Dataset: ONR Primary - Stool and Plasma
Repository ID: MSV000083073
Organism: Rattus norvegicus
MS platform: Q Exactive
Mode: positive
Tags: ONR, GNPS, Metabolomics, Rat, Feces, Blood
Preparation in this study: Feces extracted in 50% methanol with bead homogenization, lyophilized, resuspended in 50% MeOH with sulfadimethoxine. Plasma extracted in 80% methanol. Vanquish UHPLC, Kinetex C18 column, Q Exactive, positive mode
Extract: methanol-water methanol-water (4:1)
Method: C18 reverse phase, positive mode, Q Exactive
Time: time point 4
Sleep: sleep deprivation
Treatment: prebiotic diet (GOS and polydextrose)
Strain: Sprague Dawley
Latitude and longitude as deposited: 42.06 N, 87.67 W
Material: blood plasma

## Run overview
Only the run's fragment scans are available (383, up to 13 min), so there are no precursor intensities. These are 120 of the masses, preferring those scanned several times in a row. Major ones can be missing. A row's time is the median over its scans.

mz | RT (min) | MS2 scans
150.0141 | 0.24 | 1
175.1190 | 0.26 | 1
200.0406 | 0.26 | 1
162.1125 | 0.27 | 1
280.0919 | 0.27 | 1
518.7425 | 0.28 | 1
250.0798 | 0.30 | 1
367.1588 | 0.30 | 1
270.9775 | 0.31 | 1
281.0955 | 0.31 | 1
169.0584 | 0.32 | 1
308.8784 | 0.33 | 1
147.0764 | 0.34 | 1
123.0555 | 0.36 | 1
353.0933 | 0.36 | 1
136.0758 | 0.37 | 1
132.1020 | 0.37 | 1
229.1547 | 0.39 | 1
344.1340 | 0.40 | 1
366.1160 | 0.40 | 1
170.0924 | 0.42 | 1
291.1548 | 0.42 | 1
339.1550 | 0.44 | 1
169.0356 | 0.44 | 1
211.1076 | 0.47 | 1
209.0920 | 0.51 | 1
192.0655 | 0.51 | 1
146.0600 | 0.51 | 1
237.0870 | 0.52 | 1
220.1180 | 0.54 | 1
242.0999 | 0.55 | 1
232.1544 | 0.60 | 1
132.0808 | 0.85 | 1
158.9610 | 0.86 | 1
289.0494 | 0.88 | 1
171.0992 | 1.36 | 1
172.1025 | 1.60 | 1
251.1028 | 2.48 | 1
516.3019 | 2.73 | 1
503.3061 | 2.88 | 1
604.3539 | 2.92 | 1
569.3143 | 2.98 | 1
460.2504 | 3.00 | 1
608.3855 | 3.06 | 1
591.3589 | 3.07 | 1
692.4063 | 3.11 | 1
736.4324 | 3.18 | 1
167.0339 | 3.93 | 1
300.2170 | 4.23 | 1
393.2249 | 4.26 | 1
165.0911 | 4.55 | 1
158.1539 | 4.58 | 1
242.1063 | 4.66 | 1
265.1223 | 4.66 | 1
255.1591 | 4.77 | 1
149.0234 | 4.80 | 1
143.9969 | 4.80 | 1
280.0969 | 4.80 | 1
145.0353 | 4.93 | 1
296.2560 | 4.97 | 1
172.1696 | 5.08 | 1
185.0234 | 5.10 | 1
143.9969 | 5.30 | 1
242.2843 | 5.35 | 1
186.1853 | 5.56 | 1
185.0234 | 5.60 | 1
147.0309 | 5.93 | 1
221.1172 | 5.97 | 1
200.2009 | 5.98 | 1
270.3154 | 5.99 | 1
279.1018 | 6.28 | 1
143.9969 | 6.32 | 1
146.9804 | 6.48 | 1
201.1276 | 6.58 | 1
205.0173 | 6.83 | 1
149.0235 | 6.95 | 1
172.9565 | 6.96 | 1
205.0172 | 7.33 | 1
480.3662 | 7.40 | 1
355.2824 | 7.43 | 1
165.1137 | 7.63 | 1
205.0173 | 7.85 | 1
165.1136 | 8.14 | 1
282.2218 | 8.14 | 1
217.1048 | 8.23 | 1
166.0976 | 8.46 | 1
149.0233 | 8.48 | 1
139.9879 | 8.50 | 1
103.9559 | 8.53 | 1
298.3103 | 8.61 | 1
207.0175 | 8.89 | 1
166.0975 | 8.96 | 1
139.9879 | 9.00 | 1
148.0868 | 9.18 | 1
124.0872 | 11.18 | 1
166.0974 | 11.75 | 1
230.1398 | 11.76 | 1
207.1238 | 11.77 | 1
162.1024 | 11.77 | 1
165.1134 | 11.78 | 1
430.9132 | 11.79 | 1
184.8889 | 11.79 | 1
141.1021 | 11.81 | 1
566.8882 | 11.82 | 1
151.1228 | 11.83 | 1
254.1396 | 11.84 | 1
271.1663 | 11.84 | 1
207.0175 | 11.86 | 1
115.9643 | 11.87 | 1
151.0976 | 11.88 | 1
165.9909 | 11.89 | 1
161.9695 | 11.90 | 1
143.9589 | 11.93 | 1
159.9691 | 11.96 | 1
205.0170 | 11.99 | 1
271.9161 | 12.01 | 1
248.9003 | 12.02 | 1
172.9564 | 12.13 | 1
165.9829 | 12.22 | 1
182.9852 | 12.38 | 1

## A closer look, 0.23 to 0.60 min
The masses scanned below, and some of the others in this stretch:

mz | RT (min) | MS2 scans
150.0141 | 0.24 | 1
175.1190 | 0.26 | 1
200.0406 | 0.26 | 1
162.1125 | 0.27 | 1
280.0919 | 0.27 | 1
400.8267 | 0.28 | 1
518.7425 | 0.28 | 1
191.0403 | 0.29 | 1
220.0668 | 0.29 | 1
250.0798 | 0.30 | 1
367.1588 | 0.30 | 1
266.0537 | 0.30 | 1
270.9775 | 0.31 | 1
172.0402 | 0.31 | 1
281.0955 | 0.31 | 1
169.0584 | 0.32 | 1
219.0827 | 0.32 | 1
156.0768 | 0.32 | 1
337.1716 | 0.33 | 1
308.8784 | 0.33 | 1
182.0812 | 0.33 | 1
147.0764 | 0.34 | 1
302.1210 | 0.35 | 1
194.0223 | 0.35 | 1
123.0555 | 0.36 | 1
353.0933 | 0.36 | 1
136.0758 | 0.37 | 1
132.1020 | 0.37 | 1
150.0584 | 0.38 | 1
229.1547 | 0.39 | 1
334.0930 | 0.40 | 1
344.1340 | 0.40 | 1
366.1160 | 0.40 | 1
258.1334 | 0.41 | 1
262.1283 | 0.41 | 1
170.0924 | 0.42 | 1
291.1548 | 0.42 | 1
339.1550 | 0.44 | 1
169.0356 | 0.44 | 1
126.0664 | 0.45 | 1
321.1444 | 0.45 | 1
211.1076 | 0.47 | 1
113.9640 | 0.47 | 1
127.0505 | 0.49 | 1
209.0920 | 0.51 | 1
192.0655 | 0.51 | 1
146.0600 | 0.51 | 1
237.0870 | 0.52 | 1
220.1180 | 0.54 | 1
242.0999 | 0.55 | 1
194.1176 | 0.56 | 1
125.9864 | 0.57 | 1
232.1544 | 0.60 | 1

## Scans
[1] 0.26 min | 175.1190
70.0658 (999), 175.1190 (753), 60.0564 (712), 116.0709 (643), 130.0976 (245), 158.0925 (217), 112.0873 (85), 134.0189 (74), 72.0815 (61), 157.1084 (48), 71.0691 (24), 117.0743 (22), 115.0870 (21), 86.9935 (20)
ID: Tentatively Arginine, NC(N)=NCCCC(N)C(=O)O (C6H14N4O2, [M+H]+). Class: Carboxylic acids and derivatives.
Structure candidates for C6H14N4O2 [M+H]+, most likely first: Arginine, NC(N)=NCCCC(N)C(=O)O 69%; other 31%
Peak formulas, by exact mass: 70.0658: C4H8N+ (loss of C2H7N3O2); 72.0815: C4H10N+ (loss of C2H5N3O2); 112.0873: C5H10N3+ (loss of CH5NO2); 116.0709: C5H10NO2+ (loss of CH5N3); 130.0976: C5H12N3O+ (loss of CH3NO); 157.1084: C6H13N4O+ (loss of H2O); 158.0925: C6H12N3O2+ (loss of NH3); 175.1190: C6H15N4O2+ precursor

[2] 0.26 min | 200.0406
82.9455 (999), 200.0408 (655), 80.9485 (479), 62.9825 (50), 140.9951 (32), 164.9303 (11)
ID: Reads as inorganic or metal-containing ion.

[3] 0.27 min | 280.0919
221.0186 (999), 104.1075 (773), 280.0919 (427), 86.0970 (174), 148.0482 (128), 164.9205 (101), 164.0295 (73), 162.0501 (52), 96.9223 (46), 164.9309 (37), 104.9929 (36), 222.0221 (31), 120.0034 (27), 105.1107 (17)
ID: Likely Glycero-3-phosphocholine, C[N+](C)(C)CCOP(=O)([O-])OCC(O)CO (C8H20NO6P, [M+Na]+).
Structure candidates for C8H20NO6P [M+Na]+, most likely first: Glycero-3-phosphocholine, C[N+](C)(C)CCOP(=O)([O-])OCC(O)CO 86%; beta-glycerylphosphocholine, C[N+](C)(C)CCOP(=O)([O-])OC(CO)CO 3%; other 11%
Peak formulas, by exact mass: 86.0970: C5H12N+ (loss of C3H8NaO6P); 104.1075: C5H14NO+ choline; 221.0186: C5H11NaO6P+ (piece *CCOP(=O)([O-])OCC(O)CO); 280.0919: C8H20NNaO6P+ precursor

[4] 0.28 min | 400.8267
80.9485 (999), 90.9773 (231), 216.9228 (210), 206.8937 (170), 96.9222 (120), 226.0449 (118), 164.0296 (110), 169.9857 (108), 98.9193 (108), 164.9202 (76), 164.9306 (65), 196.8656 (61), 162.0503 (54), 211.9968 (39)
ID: Reads as inorganic or metal-containing ion.

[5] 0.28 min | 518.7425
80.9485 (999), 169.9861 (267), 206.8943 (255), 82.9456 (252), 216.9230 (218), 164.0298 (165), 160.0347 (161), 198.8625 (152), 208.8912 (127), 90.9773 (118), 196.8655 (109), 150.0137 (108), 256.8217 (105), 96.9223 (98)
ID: Reads as inorganic or metal-containing ion.

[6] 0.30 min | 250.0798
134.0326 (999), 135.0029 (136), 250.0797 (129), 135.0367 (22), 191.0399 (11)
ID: [M+Na]+ of C9H13N3O4; a weak lead is Deoxycytidine, N=c1ccn(C2CC(O)C(CO)O2)c(O)n1 or something close to it.
Structure candidates for C9H13N3O4 [M+Na]+, most likely first: Deoxycytidine, N=c1ccn(C2CC(O)C(CO)O2)c(O)n1 49%; other 51%
Peak formulas, by exact mass: 134.0326: C4H5N3NaO+ (loss of C5H8O3); 250.0797: C9H13N3NaO4+ precursor

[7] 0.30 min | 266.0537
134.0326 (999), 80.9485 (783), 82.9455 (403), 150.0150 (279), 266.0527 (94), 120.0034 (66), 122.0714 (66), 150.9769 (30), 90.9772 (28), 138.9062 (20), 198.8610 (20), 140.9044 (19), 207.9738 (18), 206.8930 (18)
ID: Appears at about the same time as scan 6, and together they fit one molecule, C9H13N3O4, as [M+Na]+ there and [M+K]+ here. So this ion is probably C9H13KN3O4+.

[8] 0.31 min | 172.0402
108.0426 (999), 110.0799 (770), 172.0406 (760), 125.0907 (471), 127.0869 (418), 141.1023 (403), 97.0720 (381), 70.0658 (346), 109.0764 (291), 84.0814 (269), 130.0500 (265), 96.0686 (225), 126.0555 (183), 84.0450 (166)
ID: Composition C5H11NNaO2S+; not identified further. This ion alone may not settle the call.

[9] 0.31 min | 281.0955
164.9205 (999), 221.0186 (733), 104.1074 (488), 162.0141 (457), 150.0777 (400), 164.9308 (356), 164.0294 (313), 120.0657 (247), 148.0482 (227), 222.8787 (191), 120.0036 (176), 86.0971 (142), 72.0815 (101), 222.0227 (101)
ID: Ion formula probably C8H20NNaO6P+. The selected precursor is its M+1 isotope peak.

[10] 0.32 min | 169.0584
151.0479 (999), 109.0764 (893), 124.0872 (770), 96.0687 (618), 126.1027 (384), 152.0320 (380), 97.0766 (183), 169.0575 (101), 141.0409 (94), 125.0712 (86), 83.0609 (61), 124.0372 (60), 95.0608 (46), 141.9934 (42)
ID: C5H10N2O3, seen as [M+Na]+; assigned to Glutamine, NC(=O)CCC(N)C(=O)O. Class: Carboxylic acids and derivatives.
Structure candidates for C5H10N2O3 [M+Na]+, most likely first: Glutamine, NC(=O)CCC(N)C(=O)O 93%; other 7%
Peak formulas, by exact mass: 83.0609: C4H7N2+ (loss of CH3NaO3); 95.0608: C5H7N2+; 124.0372: C4H7NNaO2+ (loss of CH3NO); 151.0479: C5H8N2NaO2+ (loss of H2O); 152.0320: C5H7NNaO3+ (loss of NH3); 169.0575: C5H10N2NaO3+ precursor

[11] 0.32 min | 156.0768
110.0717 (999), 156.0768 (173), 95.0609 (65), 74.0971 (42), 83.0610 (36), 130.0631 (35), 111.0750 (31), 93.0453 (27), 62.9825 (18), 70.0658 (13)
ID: C6H9N3O2, seen as [M+H]+; assigned to histidine, NC(Cc1c[nH]cn1)C(=O)O.
Structure candidates for C6H9N3O2 [M+H]+, most likely first: histidine, NC(Cc1c[nH]cn1)C(=O)O 91%; other 9%
Peak formulas, by exact mass: 95.0609: C5H7N2+ (loss of CH3NO2); 110.0717: C5H8N3+ histidine immonium; 156.0768: C6H10N3O2+ precursor

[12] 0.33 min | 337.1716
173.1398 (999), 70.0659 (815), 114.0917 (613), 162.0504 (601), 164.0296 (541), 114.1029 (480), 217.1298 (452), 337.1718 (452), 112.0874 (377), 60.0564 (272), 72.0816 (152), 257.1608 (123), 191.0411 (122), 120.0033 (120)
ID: Likely formula C12H24N4O7 ([M+H]+, ion C12H25N4O7+). This scan alone may not settle the call.
Structure candidates for C12H24N4O7 [M+H]+, most likely first: N2-Fructopyranosylarginine, N=C(N)NCCCC(NCC1(O)OCC(O)C(O)C1O)C(=O)O 9%; NC(N)=NCCCC(NCC(=O)C(O)C(O)C(O)CO)C(=O)O 5%; NC(N)=NCCCC(NC1C(O)OC(CO)C(O)C1O)C(=O)O 3%; other 83%
Peak formulas, by exact mass: 70.0659: C4H8N+; 72.0816: C4H10N+; 112.0874: C5H10N3+; 114.0917: C6H12NO+; 114.1029: C5H12N3+; 162.0504: C4H8N3O4+ (loss of C8H17NO3); 173.1398: C7H17N4O+ (loss of C5H8O6); 191.0411: C4H7N4O5+ (loss of C8H18O2); 217.1298: C8H17N4O3+ (loss of C4H8O4); 257.1608: C11H21N4O3+ (loss of CH4O4); 337.1718: C12H25N4O7+ precursor

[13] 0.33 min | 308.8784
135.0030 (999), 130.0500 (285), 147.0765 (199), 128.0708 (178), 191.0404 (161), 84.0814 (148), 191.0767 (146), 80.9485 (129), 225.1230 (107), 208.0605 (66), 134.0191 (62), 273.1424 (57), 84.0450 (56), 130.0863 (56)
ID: Small ions: 84.0814 C5H10N+, 84.0450 C4H6NO+. No confident formula. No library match.

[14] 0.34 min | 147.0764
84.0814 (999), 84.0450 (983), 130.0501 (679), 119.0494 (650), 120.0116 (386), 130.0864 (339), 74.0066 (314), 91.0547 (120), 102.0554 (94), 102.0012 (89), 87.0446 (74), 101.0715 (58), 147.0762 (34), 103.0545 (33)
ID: Elutes with scan 10, and together they fit one molecule, C5H10N2O3, as [M+Na]+ there and [M+H]+ here. So this ion is probably C5H11N2O3+.

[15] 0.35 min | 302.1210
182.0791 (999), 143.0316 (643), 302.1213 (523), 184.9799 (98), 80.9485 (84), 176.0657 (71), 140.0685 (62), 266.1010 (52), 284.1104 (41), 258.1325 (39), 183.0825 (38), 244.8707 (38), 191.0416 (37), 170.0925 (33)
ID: Likely formula C11H21NO7 ([M+Na]+, ion C11H21NNaO7+). This scan alone may not settle the call.
Peak formulas, by exact mass: 140.0685: C5H11NNaO2+ (loss of C6H10O5); 143.0316: C4H8NaO4+ (loss of C7H13NO3); 182.0791: C7H13NNaO3+ (loss of C4H8O4); 284.1104: C11H19NNaO6+ (loss of H2O); 302.1213: C11H21NNaO7+ precursor

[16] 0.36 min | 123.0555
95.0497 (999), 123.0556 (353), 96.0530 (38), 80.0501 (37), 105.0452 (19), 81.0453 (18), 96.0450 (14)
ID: Composition C6H7N2O+; not identified further.

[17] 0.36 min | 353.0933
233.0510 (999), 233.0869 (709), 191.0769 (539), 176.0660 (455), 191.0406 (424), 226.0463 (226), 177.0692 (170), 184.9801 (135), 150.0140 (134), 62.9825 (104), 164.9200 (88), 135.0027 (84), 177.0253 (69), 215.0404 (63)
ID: Neutral losses: C6H10O5 to 191.0406, C8H13NO5 to 150.0140. No confident formula. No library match.

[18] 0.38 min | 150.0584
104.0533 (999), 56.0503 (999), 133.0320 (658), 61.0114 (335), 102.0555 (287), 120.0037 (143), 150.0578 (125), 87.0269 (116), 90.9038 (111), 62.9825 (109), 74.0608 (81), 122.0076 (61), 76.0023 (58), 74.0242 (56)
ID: Level 2: Methionine | C5H11NO2S | [M+H]+ | CSCCC(N)C(=O)O.
Peak formulas, by exact mass: 56.0503: C3H6N+ (loss of C2H6O2S); 61.0114: C2H5S+ (loss of C3H7NO2); 74.0242: C2H4NO2+ (loss of C3H8S); 74.0608: C3H8NO+ (loss of C2H4OS); 87.0269: C4H7S+ (loss of CH5NO2); 102.0555: C4H8NO2+ (loss of CH4S); 104.0533: C4H10NS+ (loss of CH2O2); 133.0320: C5H9O2S+ (loss of NH3); 150.0578: C5H12NO2S+ precursor

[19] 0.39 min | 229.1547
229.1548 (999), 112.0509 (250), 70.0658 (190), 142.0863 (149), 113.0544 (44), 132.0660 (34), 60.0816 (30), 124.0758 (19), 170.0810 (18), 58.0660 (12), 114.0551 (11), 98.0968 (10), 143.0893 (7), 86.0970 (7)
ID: Ion formula probably C11H21N2O3+.
Peak formulas, by exact mass: 58.0660: C3H8N+ (loss of C8H13NO3); 60.0816: C3H10N+ (loss of C8H11NO3); 70.0658: C4H8N+ (loss of C7H13NO3); 124.0758: C7H10NO+ (loss of C4H11NO2); 132.0660: C5H10NO3+ (loss of C6H11N); 142.0863: C7H12NO2+ (loss of C4H9NO); 170.0810: C8H12NO3+ (loss of C3H9N); 229.1548: C11H21N2O3+ precursor

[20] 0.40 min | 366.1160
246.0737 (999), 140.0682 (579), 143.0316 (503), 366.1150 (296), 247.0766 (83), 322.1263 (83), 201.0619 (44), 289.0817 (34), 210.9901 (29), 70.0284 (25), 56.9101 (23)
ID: Likely formula C15H21NO8 ([M+Na]+, ion C15H21NNaO8+).
Structure candidates for C15H21NO8 [M+Na]+, most likely first: O=CC(NC(Cc1ccc(O)cc1)C(=O)O)C(O)C(O)C(O)CO (in silico) 14%; O=C(O)C1(O)CC(O)C(Nc2ccccc2)C(C(O)C(O)CO)O1 3%; other 83%
Peak formulas, by exact mass: 140.0682: C5H11NNaO2+; 143.0316: C4H8NaO4+; 201.0619: C5H13O8+ (loss of C10H8NNa); 246.0737: C11H13NNaO4+ (loss of C4H8O4); 322.1263: C14H21NNaO6+ (loss of CO2); 366.1150: C15H21NNaO8+ precursor

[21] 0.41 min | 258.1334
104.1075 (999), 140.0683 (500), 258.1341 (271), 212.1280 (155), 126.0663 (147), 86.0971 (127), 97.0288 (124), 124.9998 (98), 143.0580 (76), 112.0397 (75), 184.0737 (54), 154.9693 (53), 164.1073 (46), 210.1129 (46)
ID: Composition C12H20NO5+; not identified further. This scan alone may not settle the call.
Peak formulas, by exact mass: 86.0971: C5H12N+ (loss of C7H8O5); 97.0288: C5H5O2+ (loss of C7H15NO3); 104.1075: C5H14NO+ (loss of C7H6O4); 112.0397: C5H6NO2+ (loss of C7H14O3); 164.1073: C10H14NO+ (loss of C2H6O4); 210.1129: C11H16NO3+ (loss of CH4O2); 212.1280: C11H18NO3+ (loss of CH2O2); 258.1341: C12H20NO5+ precursor

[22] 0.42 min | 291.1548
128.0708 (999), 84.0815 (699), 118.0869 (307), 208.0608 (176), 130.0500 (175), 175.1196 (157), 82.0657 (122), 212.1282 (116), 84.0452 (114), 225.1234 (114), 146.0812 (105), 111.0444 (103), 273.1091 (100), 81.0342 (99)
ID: Ion formula probably C12H23N2O6+.
Peak formulas, by exact mass: 81.0342: C5H5O+; 82.0657: C5H8N+; 84.0452: C4H6NO+; 84.0815: C5H10N+; 111.0444: C6H7O2+ (loss of C6H16N2O4); 118.0869: C5H12NO2+ (loss of C7H11NO4); 128.0708: C6H10NO2+ (loss of C6H13NO4); 130.0500: C5H8NO3+ (loss of C7H15NO3); 146.0812: C6H12NO3+ (loss of C6H11NO3); 212.1282: C11H18NO3+ (loss of CH5NO3); 225.1234: C11H17N2O3+

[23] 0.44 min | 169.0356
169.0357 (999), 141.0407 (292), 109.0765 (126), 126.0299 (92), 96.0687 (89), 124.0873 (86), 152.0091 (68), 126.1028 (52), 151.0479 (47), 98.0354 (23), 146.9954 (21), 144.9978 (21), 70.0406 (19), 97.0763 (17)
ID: Likely Uric acid, O=c1[nH]c(=O)c2[nH]c(O)nc2[nH]1 (C5H4N4O3, [M+H]+).
Structure candidates for C5H4N4O3 [M+H]+, most likely first: Uric acid, O=c1[nH]c(=O)c2[nH]c(O)nc2[nH]1 85%; 2,4-dihydro-1H-pyrazolo[4,3-d]pyrimidine-3,5,7-trione, O=c1[nH]c(=O)c2[nH][nH]c(=O)c2[nH]1 4%; other 11%
Peak formulas, by exact mass: 98.0354: C3H4N3O+ (loss of C2HNO2); 126.0299: C4H4N3O2+ (loss of HNCO); 141.0407: C4H5N4O2+ (loss of CO); 169.0357: C5H5N4O3+ precursor

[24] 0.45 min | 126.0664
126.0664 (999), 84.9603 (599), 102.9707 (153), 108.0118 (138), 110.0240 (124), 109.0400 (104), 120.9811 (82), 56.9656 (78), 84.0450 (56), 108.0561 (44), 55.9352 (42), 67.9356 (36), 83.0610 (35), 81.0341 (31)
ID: Likely formula C5H7N3O ([M+H]+, ion C5H8N3O+).

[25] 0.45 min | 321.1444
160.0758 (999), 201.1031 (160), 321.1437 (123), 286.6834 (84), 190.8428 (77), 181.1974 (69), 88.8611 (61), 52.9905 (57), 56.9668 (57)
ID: Ion formula probably C16H21N2O5+.
Peak formulas, by exact mass: 160.0758: C10H10NO+ (loss of C6H11NO4); 201.1031: C12H13N2O+ (loss of C4H8O4); 321.1437: C16H21N2O5+ precursor

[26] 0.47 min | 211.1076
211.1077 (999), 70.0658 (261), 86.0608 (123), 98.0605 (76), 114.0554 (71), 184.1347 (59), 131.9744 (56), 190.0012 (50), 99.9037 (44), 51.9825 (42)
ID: Likely formula C10H14N2O3 ([M+H]+, ion C10H15N2O3+).
Structure candidates for C10H14N2O3 [M+H]+, most likely first: Cyclic-Pro-hyp, O=C1C2CC(O)CN2C(=O)C2CCCN12 53%; C=CCC1C(=O)N2CCCC2C(=O)N1O 6%; other 41%
Peak formulas, by exact mass: 70.0658: C4H8N+ (loss of C6H7NO3); 86.0608: C4H8NO+ (loss of C6H7NO2); 98.0605: C5H8NO+ (loss of C5H7NO2); 114.0554: C5H8NO2+ (loss of C5H7NO); 211.1077: C10H15N2O3+ precursor

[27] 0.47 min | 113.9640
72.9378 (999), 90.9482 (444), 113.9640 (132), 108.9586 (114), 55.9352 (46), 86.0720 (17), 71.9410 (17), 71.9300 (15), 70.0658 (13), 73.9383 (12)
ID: Reads as iron adduct ion (FeC2H4NO+).

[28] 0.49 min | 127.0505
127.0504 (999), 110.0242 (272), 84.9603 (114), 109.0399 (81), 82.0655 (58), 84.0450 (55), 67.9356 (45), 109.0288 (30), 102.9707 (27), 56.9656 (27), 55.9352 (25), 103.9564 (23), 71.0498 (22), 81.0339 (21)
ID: Tentatively Thymine, Cc1cnc(O)nc1O (C5H6N2O2, [M+H]+).
Structure candidates for C5H6N2O2 [M+H]+, most likely first: Thymine, Cc1cnc(O)nc1O 64%; other 36%
Peak formulas, by exact mass: 71.0498: C4H7O+ (loss of CN2O); 84.0450: C4H6NO+ (loss of HNCO); 109.0399: C5H5N2O+ (loss of H2O); 110.0242: C5H4NO2+ (loss of NH3); 127.0504: C5H7N2O2+ precursor

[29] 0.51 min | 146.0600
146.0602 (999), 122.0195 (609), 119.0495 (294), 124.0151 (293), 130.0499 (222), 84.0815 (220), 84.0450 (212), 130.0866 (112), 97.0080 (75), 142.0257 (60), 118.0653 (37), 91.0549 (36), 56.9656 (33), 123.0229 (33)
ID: Composition C9H8NO+; not identified further. This scan alone may not settle the call.

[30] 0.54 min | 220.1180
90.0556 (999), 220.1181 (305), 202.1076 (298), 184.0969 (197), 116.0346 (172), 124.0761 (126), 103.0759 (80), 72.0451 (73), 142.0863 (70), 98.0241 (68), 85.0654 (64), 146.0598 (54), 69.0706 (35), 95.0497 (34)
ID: [M+H]+, C9H17NO5, CC(C)(CO)C(O)C(=O)NCCC(=O)O, pantothenic acid [level 2].
Peak formulas, by exact mass: 69.0706: C5H9+ (loss of C4H9NO5); 72.0451: C3H6NO+ (loss of C6H12O4); 85.0654: C5H9O+ (loss of C4H9NO4); 90.0556: C3H8NO2+ (loss of C6H10O3); 95.0497: C6H7O+; 98.0241: C4H4NO2+; 103.0759: C5H11O2+ (piece *C(O)C(C)(C)CO); 116.0346: C4H6NO3+ (piece *C(=O)NCCC(=O)O); 124.0761: C7H10NO+; 142.0863: C7H12NO2+ (loss of C2H6O3); 184.0969: C9H14NO3+ (loss of 2 H2O); 202.1076: C9H16NO4+ (loss of H2O); 220.1181: C9H18NO5+ precursor

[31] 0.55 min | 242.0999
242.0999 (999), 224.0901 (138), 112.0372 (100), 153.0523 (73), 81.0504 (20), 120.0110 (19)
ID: Appears at about the same time as scan 30, and together they fit one molecule, C9H17NO5, as [M+H]+ there and [M+Na]+ here. Likely pantothenic acid, CC(C)(CO)C(O)C(=O)NCCC(=O)O (C9H17NO5, [M+Na]+).
Structure candidates for C9H17NO5 [M+Na]+, most likely first: pantothenic acid, CC(C)(CO)C(O)C(=O)NCCC(=O)O 85%; other 15%
Peak formulas, by exact mass: 112.0372: C3H7NNaO2+ (loss of C6H10O3); 153.0523: C6H10NaO3+ (loss of C3H7NO2); 224.0901: C9H15NNaO4+ (loss of H2O); 242.0999: C9H17NNaO5+ precursor

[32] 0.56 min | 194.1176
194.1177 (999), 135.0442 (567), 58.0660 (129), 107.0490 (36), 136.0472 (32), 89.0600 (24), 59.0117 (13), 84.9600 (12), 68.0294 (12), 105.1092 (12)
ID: Tentatively (4-carboxyphenyl)methyl-trimethylazanium, C[N+](C)(C)Cc1ccc(C(=O)O)cc1 (C11H16NO2, [M]+).
Structure candidates for C11H16NO2 [M]+, most likely first: (4-carboxyphenyl)methyl-trimethylazanium, C[N+](C)(C)Cc1ccc(C(=O)O)cc1 57%; (3-carboxyphenyl)methyl-trimethylazanium, C[N+](C)(C)Cc1cccc(C(=O)O)c1 6%; other 37%
Peak formulas, by exact mass: 58.0660: C3H8N+ (loss of C8H8O2); 107.0490: C7H7O+ (loss of C4H9NO); 135.0442: C8H7O2+ (loss of C3H9N); 194.1177: C11H16NO2+ precursor

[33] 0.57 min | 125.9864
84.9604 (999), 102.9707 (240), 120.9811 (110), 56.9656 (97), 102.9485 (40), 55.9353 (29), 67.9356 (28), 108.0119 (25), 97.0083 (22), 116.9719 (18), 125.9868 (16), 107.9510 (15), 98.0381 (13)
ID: Reads as calcium adduct ion (CaC3H4NO2+).

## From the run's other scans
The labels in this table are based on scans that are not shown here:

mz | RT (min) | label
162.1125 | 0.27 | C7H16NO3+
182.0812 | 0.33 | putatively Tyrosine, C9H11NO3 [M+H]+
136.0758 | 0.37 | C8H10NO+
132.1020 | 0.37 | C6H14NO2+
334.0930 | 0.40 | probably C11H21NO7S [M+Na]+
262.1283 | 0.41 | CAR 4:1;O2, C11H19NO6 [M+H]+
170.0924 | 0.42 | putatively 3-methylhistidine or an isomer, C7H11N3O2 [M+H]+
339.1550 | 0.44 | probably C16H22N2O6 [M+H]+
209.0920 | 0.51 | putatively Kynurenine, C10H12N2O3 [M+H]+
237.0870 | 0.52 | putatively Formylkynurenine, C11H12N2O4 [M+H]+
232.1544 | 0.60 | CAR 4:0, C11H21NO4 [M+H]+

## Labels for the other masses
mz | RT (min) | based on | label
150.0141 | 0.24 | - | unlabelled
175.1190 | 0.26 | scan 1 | tentatively Arginine, C6H14N4O2 [M+H]+
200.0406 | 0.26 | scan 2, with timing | probably [M+2Na-H]+ of the molecule that gives 156.0768 (histidine)
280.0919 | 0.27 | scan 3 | likely Glycero-3-phosphocholine, C8H20NO6P [M+Na]+
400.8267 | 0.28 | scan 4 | probably an inorganic or metal-containing ion
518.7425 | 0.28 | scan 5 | probably an inorganic or metal-containing ion
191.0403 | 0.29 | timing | probably [M+2Na-H]+ of the molecule that gives 169.0584 (Glutamine)
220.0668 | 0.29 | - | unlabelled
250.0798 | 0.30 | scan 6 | tentatively Deoxycytidine or an isomer, C9H13N3O4 [M+Na]+
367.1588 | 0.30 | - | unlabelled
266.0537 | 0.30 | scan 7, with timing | probably [M+K]+ of the molecule that gives 250.0798 (tentatively Deoxycytidine or an isomer)
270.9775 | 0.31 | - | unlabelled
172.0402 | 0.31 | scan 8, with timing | probably [M+Na]+ of the molecule that gives 150.0584 (putatively Methionine)
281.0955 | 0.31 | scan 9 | perhaps an isotope peak of C8H20NNaO6P+
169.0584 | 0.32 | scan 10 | Glutamine, C5H10N2O3 [M+Na]+
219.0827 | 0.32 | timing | probably [M+2Na-H]+ of the molecule that gives 175.1190 (tentatively Arginine)
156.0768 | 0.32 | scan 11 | histidine, C6H9N3O2 [M+H]+
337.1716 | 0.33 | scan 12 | probably C12H24N4O7 [M+H]+
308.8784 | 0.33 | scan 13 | unlabelled
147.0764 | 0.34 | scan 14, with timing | probably [M+H]+ of the molecule that gives 169.0584 (Glutamine)
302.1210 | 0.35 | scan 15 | probably C11H21NO7 [M+Na]+
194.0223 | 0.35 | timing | probably [M+2Na-H]+ of the molecule that gives 150.0584 (putatively Methionine)
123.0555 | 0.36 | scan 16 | probably C6H7N2O+
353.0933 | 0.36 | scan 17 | unlabelled
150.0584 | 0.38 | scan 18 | putatively Methionine, C5H11NO2S [M+H]+
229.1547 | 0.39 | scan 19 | tentatively C11H21N2O3+
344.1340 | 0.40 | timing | probably [M+H]+ of the molecule that gives 366.1160 (C15H21NO8)
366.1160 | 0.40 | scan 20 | probably C15H21NO8 [M+Na]+
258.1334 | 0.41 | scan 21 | probably C12H20NO5+
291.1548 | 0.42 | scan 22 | tentatively C12H23N2O6+
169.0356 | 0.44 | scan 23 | likely Uric acid, C5H4N4O3 [M+H]+
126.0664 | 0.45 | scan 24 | probably C5H7N3O [M+H]+
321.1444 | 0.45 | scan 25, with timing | probably [M+H-H2O]+ of the molecule that gives 339.1550 (C16H22N2O6)
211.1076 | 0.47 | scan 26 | probably C10H14N2O3 [M+H]+
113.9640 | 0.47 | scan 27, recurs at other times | probably an iron adduct ion (perhaps background, or a peak's tail)
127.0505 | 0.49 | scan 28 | tentatively Thymine, C5H6N2O2 [M+H]+
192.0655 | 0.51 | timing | probably [M+H-NH3]+ of the molecule that gives 209.0920 (putatively Kynurenine)
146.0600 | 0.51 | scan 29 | probably C9H8NO+
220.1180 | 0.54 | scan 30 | putatively pantothenic acid, C9H17NO5 [M+H]+
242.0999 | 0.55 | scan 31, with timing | probably [M+Na]+ of the molecule that gives 220.1180 (putatively pantothenic acid)
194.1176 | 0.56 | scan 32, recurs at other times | tentatively (4-carboxyphenyl)methyl-trimethylazanium, C11H16NO2 [M]+, usually a lab contaminant (perhaps background, or a peak's tail)
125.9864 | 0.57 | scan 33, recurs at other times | probably a calcium adduct ion (perhaps background, or a peak's tail)

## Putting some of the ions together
- At 0.26 min, 2 masses probably come from one molecule, tentatively Arginine (C6H14N4O2): 175.1190 [M+H]+ and 219.0827 [M+2Na-H]+.
- At 0.30 min, 2 masses probably come from one molecule, tentatively Deoxycytidine or an isomer (C9H13N3O4): 250.0798 [M+Na]+ and 266.0537 [M+K]+.
- At 0.32 min, 3 masses probably come from one molecule, Glutamine (C5H10N2O3): 169.0584 [M+Na]+, 147.0764 [M+H]+ and 191.0403 [M+2Na-H]+.
- At 0.32 min, 2 masses probably come from one molecule, histidine (C6H9N3O2): 156.0768 [M+H]+ and 200.0406 [M+2Na-H]+.
- At 0.38 min, 3 masses probably come from one molecule, putatively Methionine (C5H11NO2S): 150.0584 [M+H]+, 172.0402 [M+Na]+ and 194.0223 [M+2Na-H]+.
- At 0.40 min, 2 masses probably come from one molecule, C15H21NO8: 366.1160 [M+Na]+ and 344.1340 [M+H]+.
- At 0.44 min, 2 masses probably come from one molecule, C16H22N2O6: 339.1550 [M+H]+ and 321.1444 [M+H-H2O]+.
- At 0.51 min, 2 masses probably come from one molecule, putatively Kynurenine (C10H12N2O3): 209.0920 [M+H]+ and 192.0655 [M+H-NH3]+.
- At 0.54 min, 2 masses probably come from one molecule, putatively pantothenic acid (C9H17NO5): 220.1180 [M+H]+ and 242.0999 [M+Na]+.